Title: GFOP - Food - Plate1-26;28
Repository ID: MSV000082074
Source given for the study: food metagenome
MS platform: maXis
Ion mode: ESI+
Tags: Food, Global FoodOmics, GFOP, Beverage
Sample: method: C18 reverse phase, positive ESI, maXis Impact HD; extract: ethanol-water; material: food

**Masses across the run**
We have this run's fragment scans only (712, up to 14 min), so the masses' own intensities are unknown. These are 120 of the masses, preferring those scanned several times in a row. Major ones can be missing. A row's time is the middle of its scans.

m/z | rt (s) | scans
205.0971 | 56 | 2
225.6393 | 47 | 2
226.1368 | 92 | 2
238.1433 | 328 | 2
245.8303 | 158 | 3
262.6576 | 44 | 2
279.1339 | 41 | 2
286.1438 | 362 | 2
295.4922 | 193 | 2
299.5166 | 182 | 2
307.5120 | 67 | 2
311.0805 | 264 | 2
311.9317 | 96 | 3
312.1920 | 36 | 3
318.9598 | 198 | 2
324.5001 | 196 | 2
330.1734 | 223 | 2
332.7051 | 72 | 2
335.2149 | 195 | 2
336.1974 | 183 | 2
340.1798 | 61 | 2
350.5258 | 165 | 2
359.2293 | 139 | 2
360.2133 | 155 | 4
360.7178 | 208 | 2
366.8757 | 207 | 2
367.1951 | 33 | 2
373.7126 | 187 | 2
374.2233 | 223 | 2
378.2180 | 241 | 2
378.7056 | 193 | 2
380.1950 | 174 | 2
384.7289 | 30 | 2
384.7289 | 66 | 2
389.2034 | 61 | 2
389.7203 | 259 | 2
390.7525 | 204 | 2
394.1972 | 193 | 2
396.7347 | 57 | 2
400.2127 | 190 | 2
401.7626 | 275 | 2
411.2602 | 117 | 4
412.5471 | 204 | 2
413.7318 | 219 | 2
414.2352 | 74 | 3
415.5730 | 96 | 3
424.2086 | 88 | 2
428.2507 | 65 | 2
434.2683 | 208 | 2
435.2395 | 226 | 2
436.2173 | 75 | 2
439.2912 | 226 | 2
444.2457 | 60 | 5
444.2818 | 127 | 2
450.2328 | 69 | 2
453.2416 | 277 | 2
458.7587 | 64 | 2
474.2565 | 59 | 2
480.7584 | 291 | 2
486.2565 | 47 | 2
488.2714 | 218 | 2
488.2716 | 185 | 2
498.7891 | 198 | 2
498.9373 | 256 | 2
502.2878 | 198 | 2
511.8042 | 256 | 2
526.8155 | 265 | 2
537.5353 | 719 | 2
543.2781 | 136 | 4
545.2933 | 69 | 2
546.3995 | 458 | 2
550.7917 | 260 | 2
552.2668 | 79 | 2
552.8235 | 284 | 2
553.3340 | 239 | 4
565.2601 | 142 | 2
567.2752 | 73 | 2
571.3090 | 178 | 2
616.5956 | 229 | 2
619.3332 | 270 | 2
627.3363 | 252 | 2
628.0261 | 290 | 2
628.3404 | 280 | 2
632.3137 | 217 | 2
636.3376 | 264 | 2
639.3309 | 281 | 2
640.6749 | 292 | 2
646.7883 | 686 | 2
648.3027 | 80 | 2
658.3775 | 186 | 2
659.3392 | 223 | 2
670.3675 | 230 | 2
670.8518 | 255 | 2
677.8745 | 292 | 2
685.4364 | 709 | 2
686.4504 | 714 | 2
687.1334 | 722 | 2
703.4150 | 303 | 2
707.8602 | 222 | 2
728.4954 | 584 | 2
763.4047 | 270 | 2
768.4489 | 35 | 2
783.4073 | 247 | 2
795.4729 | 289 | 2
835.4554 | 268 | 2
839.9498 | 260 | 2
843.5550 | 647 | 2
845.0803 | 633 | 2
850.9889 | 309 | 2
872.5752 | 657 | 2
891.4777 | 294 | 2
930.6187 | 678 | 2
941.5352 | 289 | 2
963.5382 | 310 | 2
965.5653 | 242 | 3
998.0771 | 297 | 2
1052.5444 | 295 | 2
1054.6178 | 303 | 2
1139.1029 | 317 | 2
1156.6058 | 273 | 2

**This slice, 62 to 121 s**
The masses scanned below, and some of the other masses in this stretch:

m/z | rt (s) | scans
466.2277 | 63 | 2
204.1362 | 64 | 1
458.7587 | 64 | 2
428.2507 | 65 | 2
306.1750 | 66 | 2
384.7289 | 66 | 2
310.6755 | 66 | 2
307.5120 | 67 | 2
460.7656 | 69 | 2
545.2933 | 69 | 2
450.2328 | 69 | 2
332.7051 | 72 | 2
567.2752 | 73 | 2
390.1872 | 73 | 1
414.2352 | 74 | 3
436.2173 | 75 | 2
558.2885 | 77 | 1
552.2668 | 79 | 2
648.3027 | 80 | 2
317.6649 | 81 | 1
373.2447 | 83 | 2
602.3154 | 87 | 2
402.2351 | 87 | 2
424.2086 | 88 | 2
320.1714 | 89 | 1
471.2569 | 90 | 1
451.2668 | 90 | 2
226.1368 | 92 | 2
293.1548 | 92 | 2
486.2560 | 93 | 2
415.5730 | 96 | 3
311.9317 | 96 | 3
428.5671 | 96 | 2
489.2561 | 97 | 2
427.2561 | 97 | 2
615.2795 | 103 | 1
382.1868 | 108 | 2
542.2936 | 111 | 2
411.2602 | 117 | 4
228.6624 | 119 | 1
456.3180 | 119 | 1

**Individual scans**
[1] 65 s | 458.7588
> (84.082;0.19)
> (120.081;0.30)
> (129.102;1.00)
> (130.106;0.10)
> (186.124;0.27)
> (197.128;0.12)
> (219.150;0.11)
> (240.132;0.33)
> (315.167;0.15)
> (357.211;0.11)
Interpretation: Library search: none. Formula: undetermined. Small ions: 120.081 C8H10N+, 84.082 C5H10N+. Often a marker: 120.081 (phenylalanine immonium), 84.082 (lysine or pipecolate immonium); isomers are possible.

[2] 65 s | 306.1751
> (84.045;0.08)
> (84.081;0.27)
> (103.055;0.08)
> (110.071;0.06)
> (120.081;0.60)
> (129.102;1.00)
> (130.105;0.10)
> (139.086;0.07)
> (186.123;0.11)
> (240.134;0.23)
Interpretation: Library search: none. Formula: undetermined. Small ions: 120.081 C8H10N+, 110.071 C5H8N3+, 103.055 C8H7+, 84.081 C5H10N+, 84.045 C4H6NO+. Often a marker: 120.081 (phenylalanine immonium), 84.081 (lysine or pipecolate immonium); isomers are possible.

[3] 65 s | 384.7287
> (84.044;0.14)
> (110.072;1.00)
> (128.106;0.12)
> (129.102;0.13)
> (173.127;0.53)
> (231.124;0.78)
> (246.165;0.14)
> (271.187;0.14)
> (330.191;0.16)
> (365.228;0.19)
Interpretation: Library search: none. Formula: undetermined. Small ions: 84.044 C4H6NO+.

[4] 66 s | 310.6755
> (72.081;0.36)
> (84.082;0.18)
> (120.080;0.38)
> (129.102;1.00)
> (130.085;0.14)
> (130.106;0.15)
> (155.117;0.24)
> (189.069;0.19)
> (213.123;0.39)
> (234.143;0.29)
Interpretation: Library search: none. Formula: undetermined. Small ions: 72.081 C4H10N+.

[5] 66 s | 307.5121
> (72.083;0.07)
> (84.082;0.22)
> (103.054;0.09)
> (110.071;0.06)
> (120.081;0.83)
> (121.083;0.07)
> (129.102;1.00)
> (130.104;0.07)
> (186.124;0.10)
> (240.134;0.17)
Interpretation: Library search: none. Formula: undetermined. Small ions: 103.054 C8H7+, 84.082 C5H10N+. Often a marker: 84.082 (lysine or pipecolate immonium); isomers are possible.

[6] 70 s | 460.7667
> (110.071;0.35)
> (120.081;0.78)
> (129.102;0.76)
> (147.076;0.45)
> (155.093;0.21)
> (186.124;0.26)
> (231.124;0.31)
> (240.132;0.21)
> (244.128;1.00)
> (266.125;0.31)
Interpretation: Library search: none. Formula: undetermined. Small ions: 147.076 C5H11N2O3+, 120.081 C8H10N+, 110.071 C5H8N3+. Often a marker: 120.081 (phenylalanine immonium), 110.071 (histidine immonium); isomers are possible.

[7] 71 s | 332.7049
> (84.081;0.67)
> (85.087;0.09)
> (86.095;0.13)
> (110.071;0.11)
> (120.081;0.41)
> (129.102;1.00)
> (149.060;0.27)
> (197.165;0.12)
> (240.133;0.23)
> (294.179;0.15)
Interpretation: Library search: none. Formula: undetermined. Small ions: 120.081 C8H10N+, 84.081 C5H10N+. Often a marker: 120.081 (phenylalanine immonium), 84.081 (lysine or pipecolate immonium); isomers are possible.

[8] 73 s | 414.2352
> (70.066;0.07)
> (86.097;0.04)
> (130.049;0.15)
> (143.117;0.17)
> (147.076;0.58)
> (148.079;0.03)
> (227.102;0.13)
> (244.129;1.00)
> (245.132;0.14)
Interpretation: C18H32N5O6+; most likely C18H31N5O6 as [M+H]+. No structure assigned. Likely class: Polypeptides.
Fragment ions:
  244.129 C10H18N3O4+
  227.102 C10H15N2O4+
  147.076 C5H11N2O3+
  143.117 C7H15N2O+
  130.049 C5H8NO3+
Ranked candidates for C18H31N5O6 [M+H]+:
  CC(C)CC(NC(=O)CN)C(=O)N1CCCC1C(=O)NC(CCC(N)=O)C(=O)O (in silico): 0.06
  CCC(C)C(NC(=O)CN)C(=O)N1CCCC1C(=O)NC(CCC(N)=O)C(=O)O (in silico): 0.05
  something else: 0.89

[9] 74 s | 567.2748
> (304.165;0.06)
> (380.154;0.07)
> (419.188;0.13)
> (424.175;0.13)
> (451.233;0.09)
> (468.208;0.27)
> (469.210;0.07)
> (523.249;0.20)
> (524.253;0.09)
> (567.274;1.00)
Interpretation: C23H40N6NaO9+; most likely C23H40N6O9 as [M+Na]+. No structure assigned. A better scan would help confirm this.
Fragment ions:
  567.274 C23H40N6NaO9+ precursor
  451.233 C22H33N3O7+•
Ranked candidates for C23H40N6O9 [M+Na]+:
  CC(C)C(NC(=O)C1CCCN1C(=O)C(NC(=O)C(CCC(N)=O)NC(=O)C(N)C(C)O)C(C)O)C(=O)O (in silico): 0.13
  something else: 0.87

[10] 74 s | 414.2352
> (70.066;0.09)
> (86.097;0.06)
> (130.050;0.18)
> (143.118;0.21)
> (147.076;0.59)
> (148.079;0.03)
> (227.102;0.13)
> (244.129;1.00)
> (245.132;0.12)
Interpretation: C18H32N5O6+; most likely C18H31N5O6 as [M+H]+. No structure assigned. Likely class: Polypeptides.
Fragment ions:
  244.129 C10H18N3O4+
  227.102 C10H15N2O4+
  147.076 C5H11N2O3+
  143.118 C7H15N2O+
  130.050 C5H8NO3+
  86.097 C5H12N+
  70.066 C4H8N+
Ranked candidates for C18H31N5O6 [M+H]+:
  CC(C)CC(NC(=O)CN)C(=O)N1CCCC1C(=O)NC(CCC(N)=O)C(=O)O (in silico): 0.06
  CCC(C)C(NC(=O)CN)C(=O)N1CCCC1C(=O)NC(CCC(N)=O)C(=O)O (in silico): 0.05
  something else: 0.89

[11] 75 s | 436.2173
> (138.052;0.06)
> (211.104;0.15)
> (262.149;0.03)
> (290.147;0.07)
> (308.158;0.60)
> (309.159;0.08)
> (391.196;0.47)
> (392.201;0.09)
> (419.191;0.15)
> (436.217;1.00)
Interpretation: Comes out with scan 8, and the two masses fit one molecule, C18H31N5O6, as [M+H]+ there and [M+Na]+ here. So this ion is probably C18H31N5NaO6+.
Fragment ions:
  436.217 C18H31N5NaO6+ precursor
  419.191 C18H28N4NaO6+ (NH3 lost)
  391.196 C17H28N4NaO5+ (CH3NO lost)
  138.052 C5H9NNaO2+
Ranked candidates for C18H31N5O6 [M+Na]+:
  CC(C)CC(N)C(=O)NCC(=O)N1CCCC1C(=O)NC(CCC(N)=O)C(=O)O (in silico): 0.07
  CCC(C)C(N)C(=O)NCC(=O)N1CCCC1C(=O)NC(CCC(N)=O)C(=O)O (in silico): 0.03
  something else: 0.90

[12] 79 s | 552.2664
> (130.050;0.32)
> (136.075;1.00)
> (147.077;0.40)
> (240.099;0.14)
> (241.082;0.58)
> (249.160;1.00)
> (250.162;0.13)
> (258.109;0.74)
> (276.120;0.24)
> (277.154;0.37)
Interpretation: C25H38N5O9+; most likely C25H37N5O9 as [M+H]+. No structure assigned. Likely class: Polypeptides.
Fragment ions:
  277.154 C15H21N2O3+
  258.109 C10H16N3O5+
  249.160 C14H21N2O2+
  241.082 C10H13N2O5+
  147.077 C5H11N2O3+
  136.075 C8H10NO+
  130.050 C5H8NO3+
Ranked candidates for C25H37N5O9 [M+H]+:
  CC(C)CC(NC(=O)C(N)Cc1ccc(O)cc1)C(=O)NC(CCC(=O)O)C(=O)NC(CCC(N)=O)C(=O)O (in silico): 0.07
  CCC(C)C(NC(=O)C(N)Cc1ccc(O)cc1)C(=O)NC(CCC(=O)O)C(=O)NC(CCC(N)=O)C(=O)O (in silico): 0.03
  something else: 0.90

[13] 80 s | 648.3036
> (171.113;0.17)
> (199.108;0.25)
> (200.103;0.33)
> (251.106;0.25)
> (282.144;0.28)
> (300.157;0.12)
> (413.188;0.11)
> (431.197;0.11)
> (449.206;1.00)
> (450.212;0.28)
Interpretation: C26H46N7O10S+; most likely C26H45N7O10S as [M+H]+. No structure assigned.
Fragment ions:
  449.206 C18H33N4O7S+
  200.103 C8H14N3O3+
  199.108 C9H15N2O3+
  171.113 C8H15N2O2+
Ranked candidates for C26H45N7O10S [M+H]+:
  CSCCC(NC(=O)C(NC(=O)C(NC(=O)C1CCCN1C(=O)C(CCC(N)=O)NC(=O)C(C)N)C(C)O)C(C)O)C(=O)O (in silico): 0.12
  something else: 0.88

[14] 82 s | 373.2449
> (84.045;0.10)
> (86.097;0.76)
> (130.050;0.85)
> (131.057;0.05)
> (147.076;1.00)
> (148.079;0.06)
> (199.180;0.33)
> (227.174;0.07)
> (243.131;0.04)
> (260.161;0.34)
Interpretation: C17H33N4O5+; most likely C17H32N4O5 as [M+H]+. No structure assigned.
Fragment ions:
  260.161 C11H22N3O4+
  227.174 C12H23N2O2+
  199.180 C11H23N2O+
  147.076 C5H11N2O3+
  130.050 C5H8NO3+
  86.097 C5H12N+
  84.045 C4H6NO+
Ranked candidates for C17H32N4O5 [M+H]+:
  Leu-Leu-Gln, CC(C)CC(N)C(=O)NC(CC(C)C)C(=O)NC(CCC(N)=O)C(=O)O: 0.12
  Ile-Ile-Gln, CCC(C)C(N)C(=O)NC(C(=O)NC(CCC(N)=O)C(=O)O)C(C)CC: 0.09
  Leu-Ile-Gln, CCC(C)C(NC(=O)C(N)CC(C)C)C(=O)NC(CCC(N)=O)C(=O)O: 0.08
  Ile-Leu-Gln, CCC(C)C(N)C(=O)NC(CC(C)C)C(=O)NC(CCC(N)=O)C(=O)O: 0.07
  something else: 0.64

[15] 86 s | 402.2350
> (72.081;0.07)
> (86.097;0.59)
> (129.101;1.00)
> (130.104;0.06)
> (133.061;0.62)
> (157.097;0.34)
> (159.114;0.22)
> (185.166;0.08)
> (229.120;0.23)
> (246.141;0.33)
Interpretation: C17H32N5O6+; most likely C17H31N5O6 as [M+H]+. No structure assigned.
Fragment ions:
  157.097 C7H13N2O2+
  133.061 C4H9N2O3+
  129.101 C6H13N2O+
  86.097 C5H12N+
  72.081 C4H10N+
Ranked candidates for C17H31N5O6 [M+H]+:
  CC(C)CC(NC(=O)C(NC(=O)CN)C(C)C)C(=O)NC(CC(N)=O)C(=O)O (in silico): 0.10
  CCC(C)C(NC(=O)C(NC(=O)CN)C(C)C)C(=O)NC(CC(N)=O)C(=O)O (in silico): 0.05
  something else: 0.85

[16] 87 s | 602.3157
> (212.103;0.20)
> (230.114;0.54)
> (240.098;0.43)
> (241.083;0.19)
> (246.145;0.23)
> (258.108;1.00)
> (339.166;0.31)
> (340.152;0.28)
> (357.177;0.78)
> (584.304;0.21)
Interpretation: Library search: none. Formula: undetermined. Precursor loses H2O to 584.304.

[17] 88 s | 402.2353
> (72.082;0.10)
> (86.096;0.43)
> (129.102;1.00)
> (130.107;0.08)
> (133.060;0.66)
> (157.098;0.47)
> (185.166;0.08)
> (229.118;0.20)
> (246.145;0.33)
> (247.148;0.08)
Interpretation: C17H32N5O6+; most likely C17H31N5O6 as [M+H]+. No structure assigned. Likely class: Polypeptides.
Fragment ions:
  246.145 C10H20N3O4+
  229.118 C10H17N2O4+
  157.098 C7H13N2O2+
  133.060 C4H9N2O3+
  129.102 C6H13N2O+
  86.096 C5H12N+
Ranked candidates for C17H31N5O6 [M+H]+:
  CC(C)CC(NC(=O)C(NC(=O)CN)C(C)C)C(=O)NC(CC(N)=O)C(=O)O (in silico): 0.10
  CCC(C)C(NC(=O)C(NC(=O)CN)C(C)C)C(=O)NC(CC(N)=O)C(=O)O (in silico): 0.05
  something else: 0.85

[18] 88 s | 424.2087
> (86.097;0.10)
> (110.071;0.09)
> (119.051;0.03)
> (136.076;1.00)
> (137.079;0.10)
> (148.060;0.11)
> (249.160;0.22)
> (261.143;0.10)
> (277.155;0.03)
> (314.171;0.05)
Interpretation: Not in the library, but it fragments like H-Tyr-Ile-OH (CCC(C)C(NC(=O)C(N)Cc1ccc(O)cc1)C(=O)O) offset by +129.0426 = +C5H7NO3. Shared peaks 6, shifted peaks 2. Formula C20H29N3O7, [M+H]+. Suggests a glutamyl residue added. The scaffold is a hypothesis.
Fragment ions:
  261.143 C11H21N2O5+
  249.160 C14H21N2O2+
  136.076 C8H10NO+
  86.097 C5H12N+

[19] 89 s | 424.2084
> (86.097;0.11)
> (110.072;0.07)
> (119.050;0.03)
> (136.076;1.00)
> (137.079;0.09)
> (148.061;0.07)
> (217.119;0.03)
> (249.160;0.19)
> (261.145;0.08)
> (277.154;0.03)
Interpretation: C20H30N3O7+; most likely C20H29N3O7 as [M+H]+. No structure assigned.
Fragment ions:
  261.145 C11H21N2O5+
  249.160 C14H21N2O2+
  148.061 C5H10NO4+
  136.076 C8H10NO+
  110.072 C5H8N3+
  86.097 C5H12N+
Ranked candidates for C20H29N3O7 [M+H]+:
  Tyr-Leu-Glu, CC(C)CC(NC(=O)C(N)Cc1ccc(O)cc1)C(=O)NC(CCC(=O)O)C(=O)O: 0.49
  Tyr-Ile-Glu, CCC(C)C(NC(=O)C(N)Cc1ccc(O)cc1)C(=O)NC(CCC(=O)O)C(=O)O: 0.05
  something else: 0.46

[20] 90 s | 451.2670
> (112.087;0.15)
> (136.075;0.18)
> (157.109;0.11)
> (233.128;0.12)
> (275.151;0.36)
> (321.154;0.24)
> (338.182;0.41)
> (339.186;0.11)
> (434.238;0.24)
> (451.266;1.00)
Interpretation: [M+H]+ of C21H34N6O5; a weak lead is Arg-Tyr-Ile, CCC(C)C(NC(=O)C(Cc1ccc(O)cc1)NC(=O)C(N)CCCN=C(N)N)C(=O)O or something close to it. Likely class: Polypeptides.
Fragment ions:
  451.266 C21H35N6O5+ precursor
  434.238 C21H32N5O5+ (NH3 lost)
  338.182 C15H24N5O4+
  321.154 C15H21N4O4+
  275.151 C14H19N4O2+
  233.128 C13H17N2O2+
  136.075 C8H10NO+
  112.087 C5H10N3+

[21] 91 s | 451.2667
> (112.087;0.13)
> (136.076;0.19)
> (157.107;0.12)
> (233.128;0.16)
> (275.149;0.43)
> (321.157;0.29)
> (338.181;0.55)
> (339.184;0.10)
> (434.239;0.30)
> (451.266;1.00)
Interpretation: [M+H]+ of C21H34N6O5; a weak lead is Arg-Tyr-Ile, CCC(C)C(NC(=O)C(Cc1ccc(O)cc1)NC(=O)C(N)CCCN=C(N)N)C(=O)O or something close to it. Likely class: Polypeptides.
Fragment ions:
  451.266 C21H35N6O5+ precursor
  434.239 C21H32N5O5+ (NH3 lost)
  338.181 C15H24N5O4+
  321.157 C15H21N4O4+
  275.149 C14H19N4O2+
  233.128 C13H17N2O2+
  136.076 C8H10NO+
  112.087 C5H10N3+

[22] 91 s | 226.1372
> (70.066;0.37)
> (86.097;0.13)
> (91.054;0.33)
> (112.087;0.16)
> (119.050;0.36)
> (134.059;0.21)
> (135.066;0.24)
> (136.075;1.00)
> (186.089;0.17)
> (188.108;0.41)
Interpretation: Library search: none. Formula: undetermined. Small ions: 91.054 C7H7+, 86.097 C5H12N+. Often a marker: 91.054 (benzyl or tropylium); isomers are possible.

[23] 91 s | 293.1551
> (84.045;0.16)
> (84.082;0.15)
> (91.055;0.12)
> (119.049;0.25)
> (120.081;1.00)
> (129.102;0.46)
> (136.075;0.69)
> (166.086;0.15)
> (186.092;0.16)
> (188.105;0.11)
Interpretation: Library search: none. Formula: undetermined. Small ions: 91.055 C7H7+, 84.082 C5H10N+, 84.045 C4H6NO+. Often a marker: 84.082 (lysine or pipecolate immonium), 84.045 (glutamate or glutamine fragment); isomers are possible.

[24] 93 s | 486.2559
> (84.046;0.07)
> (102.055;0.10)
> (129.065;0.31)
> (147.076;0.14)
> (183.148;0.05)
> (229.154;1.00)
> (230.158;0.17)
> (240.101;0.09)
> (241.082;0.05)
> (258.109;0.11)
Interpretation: Ion formula C21H36N5O8+; adduct and structure open.
Fragment ions:
  258.109 C10H16N3O5+
  241.082 C10H13N2O5+
  229.154 C11H21N2O3+
  183.148 C10H19N2O+
  147.076 C5H11N2O3+
  129.065 C5H9N2O2+
  102.055 C4H8NO2+

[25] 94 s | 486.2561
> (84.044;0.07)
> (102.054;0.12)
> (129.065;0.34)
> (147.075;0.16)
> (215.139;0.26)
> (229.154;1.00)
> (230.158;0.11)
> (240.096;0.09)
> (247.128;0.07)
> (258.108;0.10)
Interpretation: Ion formula C21H36N5O8+; adduct and structure open.
Fragment ions:
  258.108 C10H16N3O5+
  247.128 C10H19N2O5+
  229.154 C11H21N2O3+
  215.139 C10H19N2O3+
  147.075 C5H11N2O3+
  129.065 C5H9N2O2+
  102.054 C4H8NO2+
  84.044 C4H6NO+

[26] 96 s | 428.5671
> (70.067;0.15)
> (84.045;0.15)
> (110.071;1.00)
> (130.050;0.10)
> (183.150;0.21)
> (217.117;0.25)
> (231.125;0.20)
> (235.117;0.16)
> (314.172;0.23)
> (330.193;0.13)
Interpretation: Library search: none. Formula: undetermined. Small ions: 130.050 C5H8NO3+, 84.045 C4H6NO+.

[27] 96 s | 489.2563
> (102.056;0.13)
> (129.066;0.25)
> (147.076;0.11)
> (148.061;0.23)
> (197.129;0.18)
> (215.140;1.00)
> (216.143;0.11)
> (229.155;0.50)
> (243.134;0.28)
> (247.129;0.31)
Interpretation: C21H37N4O9+; most likely C21H36N4O9 as [M+H]+. No structure assigned. Likely class: Polypeptides.
Fragment ions:
  247.129 C10H19N2O5+
  243.134 C11H19N2O4+
  229.155 C11H21N2O3+
  215.140 C10H19N2O3+
  197.129 C10H17N2O2+
  148.061 C5H10NO4+
  147.076 C5H11N2O3+
  129.066 C5H9N2O2+
  102.056 C4H8NO2+

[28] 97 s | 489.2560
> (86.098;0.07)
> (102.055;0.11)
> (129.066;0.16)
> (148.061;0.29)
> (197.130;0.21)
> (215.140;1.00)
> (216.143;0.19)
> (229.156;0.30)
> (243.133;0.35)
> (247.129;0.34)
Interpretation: Ion formula C21H37N4O9+; adduct and structure open. Likely class: Polypeptides.
Fragment ions:
  247.129 C10H19N2O5+
  243.133 C11H19N2O4+
  229.156 C11H21N2O3+
  215.140 C10H19N2O3+
  197.130 C10H17N2O2+
  148.061 C5H10NO4+
  129.066 C5H9N2O2+
  102.055 C4H8NO2+

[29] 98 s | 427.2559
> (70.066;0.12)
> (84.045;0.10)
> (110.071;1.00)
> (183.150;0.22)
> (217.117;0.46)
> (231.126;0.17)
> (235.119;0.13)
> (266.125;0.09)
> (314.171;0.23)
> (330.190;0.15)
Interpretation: C20H35N4O6+; most likely C20H34N4O6 as [M+H]+. No structure assigned. A better scan would help confirm this.
Fragment ions:
  330.190 C16H28NO6+ (C4H7N3 lost)
  314.171 C14H24N3O5+
  235.119 C11H15N4O2+
  231.126 C14H17NO2+•
  217.117 C9H17N2O4+
  110.071 C5H8N3+
  84.045 C4H6NO+
  70.066 C4H8N+
Ranked candidates for C20H34N4O6 [M+H]+:
  CC(C)CC(N)C(=O)N1CCCC1C(=O)N1CCCC1C(=O)NC(C(=O)O)C(C)O (in silico): 0.09
  CCC(C)C(N)C(=O)N1CCCC1C(=O)N1CCCC1C(=O)NC(C(=O)O)C(C)O (in silico): 0.05
  something else: 0.86

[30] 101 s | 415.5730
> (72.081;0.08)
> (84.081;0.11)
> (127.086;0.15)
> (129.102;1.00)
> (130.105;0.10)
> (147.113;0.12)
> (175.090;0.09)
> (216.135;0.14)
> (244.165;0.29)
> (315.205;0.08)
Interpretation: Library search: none. Formula: undetermined. Small ions: 84.081 C5H10N+, 72.081 C4H10N+.

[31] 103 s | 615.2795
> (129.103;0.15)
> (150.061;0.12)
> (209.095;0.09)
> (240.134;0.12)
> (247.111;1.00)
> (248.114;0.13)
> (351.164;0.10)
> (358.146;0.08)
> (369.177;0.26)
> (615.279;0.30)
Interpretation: C26H43N6O9S+; most likely C26H42N6O9S as [M+H]+. No structure assigned. Likely class: Polypeptides.
Fragment ions:
  615.279 C26H43N6O9S+ precursor
  369.177 C16H25N4O6+
  240.134 C11H18N3O3+
  129.103 C6H13N2O+
Ranked candidates for C26H42N6O9S [M+H]+:
  CSCCC(NC(=O)C1CCCN1C(=O)C(CCC(=O)O)NC(=O)C(CCCCN)NC(=O)C1CCC(=O)N1)C(=O)O (in silico): 0.23
  something else: 0.77

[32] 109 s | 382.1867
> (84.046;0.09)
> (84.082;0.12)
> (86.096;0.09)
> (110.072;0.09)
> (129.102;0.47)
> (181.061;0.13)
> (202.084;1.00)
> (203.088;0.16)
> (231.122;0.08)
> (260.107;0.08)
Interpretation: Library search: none. Formula: undetermined. Small ions: 86.096 C5H12N+, 84.082 C5H10N+.

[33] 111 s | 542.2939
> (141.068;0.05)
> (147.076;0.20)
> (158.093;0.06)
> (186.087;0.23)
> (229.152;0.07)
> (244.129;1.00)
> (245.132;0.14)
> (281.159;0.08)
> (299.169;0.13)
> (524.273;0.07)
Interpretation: C23H40N7O8+; most likely C23H39N7O8 as [M+H]+. No structure assigned. Likely class: Polypeptides.
Fragment ions:
  186.087 C7H12N3O3+
  158.093 C6H12N3O2+
  147.076 C5H11N2O3+
Ranked candidates for C23H39N7O8 [M+H]+:
  CC(C)CC(NC(=O)CNC(=O)C(N)CCC(N)=O)C(=O)N1CCCC1C(=O)NC(CCC(N)=O)C(=O)O (in silico): 0.10
  CCC(C)C(NC(=O)CNC(=O)C(N)CCC(N)=O)C(=O)N1CCCC1C(=O)NC(CCC(N)=O)C(=O)O (in silico): 0.03
  something else: 0.87

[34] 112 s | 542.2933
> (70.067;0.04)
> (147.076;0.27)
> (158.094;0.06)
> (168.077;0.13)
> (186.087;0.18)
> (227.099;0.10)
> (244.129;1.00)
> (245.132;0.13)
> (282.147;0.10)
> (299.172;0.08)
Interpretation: C23H40N7O8+; most likely C23H39N7O8 as [M+H]+. No structure assigned.
Fragment ions:
  282.147 C14H16N7+
  227.099 C5H15N4O6+
  186.087 C7H12N3O3+
  168.077 C7H10N3O2+
  147.076 C5H11N2O3+
Ranked candidates for C23H39N7O8 [M+H]+:
  CC(C)CC(NC(=O)CNC(=O)C(N)CCC(N)=O)C(=O)N1CCCC1C(=O)NC(CCC(N)=O)C(=O)O (in silico): 0.10
  CCC(C)C(NC(=O)CNC(=O)C(N)CCC(N)=O)C(=O)N1CCCC1C(=O)NC(CCC(N)=O)C(=O)O (in silico): 0.03
  something else: 0.87

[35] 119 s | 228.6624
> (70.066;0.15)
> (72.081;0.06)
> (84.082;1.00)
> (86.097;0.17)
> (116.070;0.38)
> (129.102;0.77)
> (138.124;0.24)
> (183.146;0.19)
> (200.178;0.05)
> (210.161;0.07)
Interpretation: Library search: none. Formula: undetermined.

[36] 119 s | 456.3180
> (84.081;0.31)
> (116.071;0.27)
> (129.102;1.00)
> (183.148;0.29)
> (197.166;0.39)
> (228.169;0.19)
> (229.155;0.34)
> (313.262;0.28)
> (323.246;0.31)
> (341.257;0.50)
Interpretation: C22H42N5O5+; most likely C22H41N5O5 as [M+H]+. No structure assigned.
Fragment ions:
  313.262 C21H33N2+
  229.155 C11H21N2O3+
  228.169 C11H22N3O2+
  197.166 C11H21N2O+
  129.102 C6H13N2O+
  116.071 C5H10NO2+
  84.081 C5H10N+
Ranked candidates for C22H41N5O5 [M+H]+:
  CC(C)CC(NC(=O)C(NC(=O)C(N)CCCCN)C(C)C)C(=O)N1CCCC1C(=O)O (in silico): 0.09
  CCC(C)C(NC(=O)C(NC(=O)C(N)CCCCN)C(C)C)C(=O)N1CCCC1C(=O)O (in silico): 0.03
  something else: 0.88

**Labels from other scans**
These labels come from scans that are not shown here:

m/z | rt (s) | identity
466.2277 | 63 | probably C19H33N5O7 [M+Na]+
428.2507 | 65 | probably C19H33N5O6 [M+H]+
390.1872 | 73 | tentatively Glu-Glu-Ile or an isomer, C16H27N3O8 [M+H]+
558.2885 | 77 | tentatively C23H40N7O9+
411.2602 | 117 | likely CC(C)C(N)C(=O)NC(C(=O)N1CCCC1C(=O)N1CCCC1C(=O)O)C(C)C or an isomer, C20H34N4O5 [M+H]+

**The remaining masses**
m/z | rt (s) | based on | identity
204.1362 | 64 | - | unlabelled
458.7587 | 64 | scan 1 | unlabelled
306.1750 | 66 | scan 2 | unlabelled
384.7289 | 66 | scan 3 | unlabelled
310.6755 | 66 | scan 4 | unlabelled
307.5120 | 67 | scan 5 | unlabelled
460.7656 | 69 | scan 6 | unlabelled
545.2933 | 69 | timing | probably [M+H]+ of the molecule that gives 567.2752 (C23H40N6O9)
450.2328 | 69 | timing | probably [M+Na]+ of the molecule that gives 428.2507 (C19H33N5O6)
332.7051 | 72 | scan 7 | unlabelled
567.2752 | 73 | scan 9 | probably C23H40N6O9 [M+Na]+
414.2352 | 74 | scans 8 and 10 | probably C18H31N5O6 [M+H]+
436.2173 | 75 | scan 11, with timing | probably [M+Na]+ of the molecule that gives 414.2352 (C18H31N5O6)
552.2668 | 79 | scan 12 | probably C25H37N5O9 [M+H]+
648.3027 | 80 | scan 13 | probably C26H45N7O10S [M+H]+
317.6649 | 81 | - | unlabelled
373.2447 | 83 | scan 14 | probably C17H32N4O5 [M+H]+
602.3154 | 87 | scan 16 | unlabelled
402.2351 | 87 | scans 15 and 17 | probably C17H31N5O6 [M+H]+
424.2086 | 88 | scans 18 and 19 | probably C20H29N3O7 [M+H]+
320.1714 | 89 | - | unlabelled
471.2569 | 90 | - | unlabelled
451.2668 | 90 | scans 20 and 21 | tentatively Arg-Tyr-Ile or an isomer, C21H34N6O5 [M+H]+
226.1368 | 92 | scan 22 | unlabelled
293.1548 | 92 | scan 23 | unlabelled
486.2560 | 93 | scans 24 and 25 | C21H36N5O8+
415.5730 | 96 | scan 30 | unlabelled
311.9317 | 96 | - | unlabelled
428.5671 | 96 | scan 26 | unlabelled
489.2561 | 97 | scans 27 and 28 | probably C21H36N4O9 [M+H]+
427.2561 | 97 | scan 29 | probably C20H34N4O6 [M+H]+
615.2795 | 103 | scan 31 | probably C26H42N6O9S [M+H]+
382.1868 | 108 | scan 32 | unlabelled
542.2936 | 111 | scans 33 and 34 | probably C23H39N7O8 [M+H]+
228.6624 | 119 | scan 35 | unlabelled
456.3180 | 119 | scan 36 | probably C22H41N5O5 [M+H]+

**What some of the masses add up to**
- At 65 s, 2 masses probably come from one molecule, C19H33N5O6: 428.2507 [M+H]+ and 450.2328 [M+Na]+.
- At 73 s, 2 masses probably come from one molecule, C23H40N6O9: 567.2752 [M+Na]+ and 545.2933 [M+H]+.
- At 74 s, 2 masses probably come from one molecule, C18H31N5O6: 414.2352 [M+H]+ and 436.2173 [M+Na]+.